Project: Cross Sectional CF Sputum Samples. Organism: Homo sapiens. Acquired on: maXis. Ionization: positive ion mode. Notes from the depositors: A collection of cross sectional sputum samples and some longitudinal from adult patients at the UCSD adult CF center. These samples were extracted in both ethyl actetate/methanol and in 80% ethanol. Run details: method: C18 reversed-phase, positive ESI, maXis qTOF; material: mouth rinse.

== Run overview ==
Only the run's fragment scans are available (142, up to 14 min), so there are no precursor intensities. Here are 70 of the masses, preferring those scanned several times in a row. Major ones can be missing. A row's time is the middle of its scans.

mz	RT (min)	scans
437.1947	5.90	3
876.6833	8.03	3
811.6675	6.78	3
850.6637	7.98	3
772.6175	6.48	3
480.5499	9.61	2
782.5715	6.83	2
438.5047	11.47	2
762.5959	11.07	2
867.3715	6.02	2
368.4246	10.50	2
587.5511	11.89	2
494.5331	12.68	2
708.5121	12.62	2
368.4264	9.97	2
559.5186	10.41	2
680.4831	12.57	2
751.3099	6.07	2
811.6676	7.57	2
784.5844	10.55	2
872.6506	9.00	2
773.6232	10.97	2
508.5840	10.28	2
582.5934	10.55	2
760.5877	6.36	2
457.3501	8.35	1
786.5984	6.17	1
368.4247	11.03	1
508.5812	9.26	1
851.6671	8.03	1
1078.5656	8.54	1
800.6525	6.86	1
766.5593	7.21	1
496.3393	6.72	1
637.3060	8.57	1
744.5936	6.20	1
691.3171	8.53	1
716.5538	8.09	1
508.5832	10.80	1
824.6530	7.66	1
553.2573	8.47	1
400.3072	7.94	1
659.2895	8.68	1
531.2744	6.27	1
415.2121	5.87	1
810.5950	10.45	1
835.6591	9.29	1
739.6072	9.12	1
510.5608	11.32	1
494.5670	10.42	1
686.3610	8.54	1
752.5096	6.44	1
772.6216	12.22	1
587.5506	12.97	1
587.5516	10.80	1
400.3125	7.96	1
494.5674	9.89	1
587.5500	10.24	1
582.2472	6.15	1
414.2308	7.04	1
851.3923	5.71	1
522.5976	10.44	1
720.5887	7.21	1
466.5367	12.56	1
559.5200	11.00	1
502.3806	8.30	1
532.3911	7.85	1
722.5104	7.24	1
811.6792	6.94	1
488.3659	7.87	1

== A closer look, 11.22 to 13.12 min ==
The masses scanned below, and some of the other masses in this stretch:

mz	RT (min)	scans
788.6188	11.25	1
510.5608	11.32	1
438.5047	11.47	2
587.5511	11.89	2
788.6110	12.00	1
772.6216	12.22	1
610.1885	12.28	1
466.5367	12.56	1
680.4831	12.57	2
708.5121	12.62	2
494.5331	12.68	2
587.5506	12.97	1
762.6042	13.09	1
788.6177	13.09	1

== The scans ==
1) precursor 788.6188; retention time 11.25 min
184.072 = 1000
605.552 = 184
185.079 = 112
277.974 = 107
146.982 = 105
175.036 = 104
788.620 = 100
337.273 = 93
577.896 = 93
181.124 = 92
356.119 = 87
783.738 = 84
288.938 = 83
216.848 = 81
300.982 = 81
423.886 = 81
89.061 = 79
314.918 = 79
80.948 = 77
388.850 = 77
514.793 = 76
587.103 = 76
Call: Best ion formula, uncertain: C44H87NO8P+. This scan alone may not settle the call.

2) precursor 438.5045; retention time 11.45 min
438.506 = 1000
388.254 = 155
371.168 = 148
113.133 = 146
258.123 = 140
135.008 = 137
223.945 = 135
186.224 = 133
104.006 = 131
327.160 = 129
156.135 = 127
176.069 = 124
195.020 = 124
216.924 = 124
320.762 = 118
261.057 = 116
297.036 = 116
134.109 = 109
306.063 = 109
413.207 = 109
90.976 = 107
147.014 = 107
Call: Best ion formula, uncertain: C30H64N+. This scan alone may not settle the call. Some main peaks are unassigned, so the spectrum may be mixed.

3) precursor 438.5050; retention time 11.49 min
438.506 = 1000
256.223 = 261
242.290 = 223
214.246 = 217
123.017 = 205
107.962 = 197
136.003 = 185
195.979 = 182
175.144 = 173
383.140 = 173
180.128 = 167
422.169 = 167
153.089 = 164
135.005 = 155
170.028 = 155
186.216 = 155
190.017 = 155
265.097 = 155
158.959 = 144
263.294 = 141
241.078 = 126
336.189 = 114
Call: Best ion formula, uncertain: C30H64N+. This scan alone may not settle the call. Some main peaks are unassigned, so the spectrum may be mixed.

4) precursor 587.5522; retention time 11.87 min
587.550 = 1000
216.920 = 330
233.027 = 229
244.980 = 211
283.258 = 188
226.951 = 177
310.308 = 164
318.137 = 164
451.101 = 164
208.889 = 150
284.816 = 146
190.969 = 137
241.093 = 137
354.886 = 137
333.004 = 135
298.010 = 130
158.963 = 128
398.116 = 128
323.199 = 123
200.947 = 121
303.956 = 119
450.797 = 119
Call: Best ion formula, uncertain: C36H72N2NaO2+. Another ion of the same compound would help confirm this. Some main peaks are unassigned, so the spectrum may be mixed.

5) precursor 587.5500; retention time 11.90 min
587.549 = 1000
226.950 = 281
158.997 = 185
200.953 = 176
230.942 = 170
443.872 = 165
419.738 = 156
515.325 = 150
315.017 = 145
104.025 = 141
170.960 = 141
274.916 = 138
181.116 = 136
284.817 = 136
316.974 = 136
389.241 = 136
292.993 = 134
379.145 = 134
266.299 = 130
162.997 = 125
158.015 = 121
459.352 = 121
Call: Best ion formula, uncertain: C36H72N2NaO2+. Another ion of the same compound would help confirm this. Some main peaks are unassigned, so the spectrum may be mixed.

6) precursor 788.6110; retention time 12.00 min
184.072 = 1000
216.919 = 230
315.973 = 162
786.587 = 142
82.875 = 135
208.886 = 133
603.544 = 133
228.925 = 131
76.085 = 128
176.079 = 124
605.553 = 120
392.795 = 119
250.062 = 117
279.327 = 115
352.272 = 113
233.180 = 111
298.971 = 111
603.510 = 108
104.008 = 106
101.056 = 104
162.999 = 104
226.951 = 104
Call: phosphatidylcholine; PC 36:1; C44H86NO8P; [M+H]+.
Assigned peaks:
162.999: CH8O7P+
250.062: C12H13NO3P+
603.510: C35H72O5P+

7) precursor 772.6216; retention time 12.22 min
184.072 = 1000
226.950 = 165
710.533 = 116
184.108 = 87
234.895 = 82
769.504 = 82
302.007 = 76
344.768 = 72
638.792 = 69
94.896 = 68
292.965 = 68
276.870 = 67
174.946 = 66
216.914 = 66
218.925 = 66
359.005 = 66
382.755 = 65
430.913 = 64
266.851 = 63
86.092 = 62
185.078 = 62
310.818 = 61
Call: Level 3: PC O-36:2 | C44H86NO7P | [M+H]+.

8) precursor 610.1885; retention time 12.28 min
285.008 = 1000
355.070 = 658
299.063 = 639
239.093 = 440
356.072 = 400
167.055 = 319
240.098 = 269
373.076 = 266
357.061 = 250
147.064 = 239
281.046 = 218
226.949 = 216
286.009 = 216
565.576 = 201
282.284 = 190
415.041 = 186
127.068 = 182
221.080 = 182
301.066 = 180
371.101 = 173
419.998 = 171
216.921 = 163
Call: Likely siloxane background ion. This scan alone may not settle the call. Estimated probability 0.91.

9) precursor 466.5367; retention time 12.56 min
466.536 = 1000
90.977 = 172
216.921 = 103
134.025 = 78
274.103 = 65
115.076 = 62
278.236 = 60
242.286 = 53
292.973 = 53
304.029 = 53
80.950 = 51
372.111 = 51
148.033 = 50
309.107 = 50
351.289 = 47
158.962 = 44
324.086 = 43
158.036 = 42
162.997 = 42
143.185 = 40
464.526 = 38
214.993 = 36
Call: Best ion formula, uncertain: C32H68N+. This scan alone may not settle the call.

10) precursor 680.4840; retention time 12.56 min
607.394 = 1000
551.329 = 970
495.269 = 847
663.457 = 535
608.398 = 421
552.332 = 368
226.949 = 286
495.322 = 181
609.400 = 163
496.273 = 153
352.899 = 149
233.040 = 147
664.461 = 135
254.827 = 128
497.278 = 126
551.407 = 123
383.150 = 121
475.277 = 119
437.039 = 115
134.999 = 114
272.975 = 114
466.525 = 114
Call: [M+NH4]+ of C42H63O4P; best candidate, uncertain: Tris(2,4-di-tert-butylphenyl)phosphate, CC(C)(C)c1ccc(OP(=O)(Oc2ccc(C(C)(C)C)cc2C(C)(C)C)Oc2ccc(C(C)(C)C)cc2C(C)(C)C)c(C(C)(C)C)c1. This scan alone may not settle the call. Estimated probability 0.70.
Assigned peaks:
495.269: C30H40O4P+
497.278: C30H42O4P+
551.329: C34H48O4P+
607.394: C38H56O4P+ loss of C4H11N
663.457: C42H64O4P+ loss of NH3
Chance of each structure for C42H63O4P [M+NH4]+:
Tris(2,4-di-tert-butylphenyl)phosphate, CC(C)(C)c1ccc(OP(=O)(Oc2ccc(C(C)(C)C)cc2C(C)(C)C)Oc2ccc(C(C)(C)C)cc2C(C)(C)C)c(C(C)(C)C)c1 (70%)
not listed (30%)

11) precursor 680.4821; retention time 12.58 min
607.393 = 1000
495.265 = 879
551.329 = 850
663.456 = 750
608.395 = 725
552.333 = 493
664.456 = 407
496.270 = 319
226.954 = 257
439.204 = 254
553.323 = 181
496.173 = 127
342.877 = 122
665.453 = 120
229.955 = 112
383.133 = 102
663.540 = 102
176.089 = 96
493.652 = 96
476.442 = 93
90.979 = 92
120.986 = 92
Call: [M+NH4]+ of C42H63O4P, probably Tris(2,4-di-tert-butylphenyl)phosphate, CC(C)(C)c1ccc(OP(=O)(Oc2ccc(C(C)(C)C)cc2C(C)(C)C)Oc2ccc(C(C)(C)C)cc2C(C)(C)C)c(C(C)(C)C)c1. Estimated probability 0.78. Class: Organic phosphoric acids and derivatives.
Assigned peaks:
439.204: C26H32O4P+
495.265: C30H40O4P+
551.329: C34H48O4P+
552.333: C34H49O4P+•
607.393: C38H56O4P+ loss of C4H11N
608.395: C38H57O4P+•
663.456: C42H64O4P+ loss of NH3
665.453: C41H64NO4P+•
Chance of each structure for C42H63O4P [M+NH4]+:
Tris(2,4-di-tert-butylphenyl)phosphate, CC(C)(C)c1ccc(OP(=O)(Oc2ccc(C(C)(C)C)cc2C(C)(C)C)Oc2ccc(C(C)(C)C)cc2C(C)(C)C)c(C(C)(C)C)c1 (78%)
not listed (22%)

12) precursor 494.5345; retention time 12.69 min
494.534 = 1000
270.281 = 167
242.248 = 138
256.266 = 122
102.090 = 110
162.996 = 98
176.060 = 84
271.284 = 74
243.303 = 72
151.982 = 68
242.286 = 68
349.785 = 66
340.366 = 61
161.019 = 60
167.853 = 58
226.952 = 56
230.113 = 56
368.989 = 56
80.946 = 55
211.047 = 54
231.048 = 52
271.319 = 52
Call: Not annotated.

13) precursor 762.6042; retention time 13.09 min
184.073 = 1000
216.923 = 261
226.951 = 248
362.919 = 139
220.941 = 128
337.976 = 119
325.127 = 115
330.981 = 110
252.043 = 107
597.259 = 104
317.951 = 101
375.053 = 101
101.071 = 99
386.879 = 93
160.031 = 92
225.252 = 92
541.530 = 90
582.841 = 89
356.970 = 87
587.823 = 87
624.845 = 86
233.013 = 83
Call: [M+H]+ of PC 34:0, C42H84NO8P (rule-based lipid annotation). Only the total of carbons and double bonds is known.

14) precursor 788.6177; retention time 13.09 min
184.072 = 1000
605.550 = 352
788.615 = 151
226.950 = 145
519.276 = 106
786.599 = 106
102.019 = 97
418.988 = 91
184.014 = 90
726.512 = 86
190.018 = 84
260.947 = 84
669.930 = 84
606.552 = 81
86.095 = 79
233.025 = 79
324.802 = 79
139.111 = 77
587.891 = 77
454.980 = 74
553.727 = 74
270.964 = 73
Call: Probably PC 36:1, C44H86NO8P, as [M+H]+. Estimated probability 0.74.
Assigned peaks:
86.095: C5H12N+
102.019: C3H4NO3+
139.111: C9H15O+
605.550: C39H73O4+
788.615: C44H87NO8P+ (precursor)

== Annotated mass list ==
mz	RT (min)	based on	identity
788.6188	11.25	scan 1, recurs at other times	tentatively C44H87NO8P+ (perhaps background, or a peak's tail)
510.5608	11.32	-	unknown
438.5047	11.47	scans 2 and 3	tentatively C30H64N+ (the spectrum may be mixed)
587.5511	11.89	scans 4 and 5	tentatively C36H72N2NaO2+ (the spectrum may be mixed)
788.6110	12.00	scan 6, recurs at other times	PC 36:1, C44H86NO8P [M+H]+ (perhaps background, or a peak's tail)
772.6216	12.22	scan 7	PC O-36:2, C44H86NO7P [M+H]+
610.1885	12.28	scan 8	probably a siloxane background ion
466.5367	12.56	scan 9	tentatively C32H68N+
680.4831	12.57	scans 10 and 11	likely Tris(2,4-di-tert-butylphenyl)phosphate, C42H63O4P [M+NH4]+, usually a lab contaminant
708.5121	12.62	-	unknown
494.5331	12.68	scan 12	unknown
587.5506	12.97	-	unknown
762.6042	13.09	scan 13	PC 34:0, C42H84NO8P [M+H]+
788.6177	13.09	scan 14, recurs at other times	likely PC 36:1, C44H86NO8P [M+H]+ (perhaps background, or a peak's tail)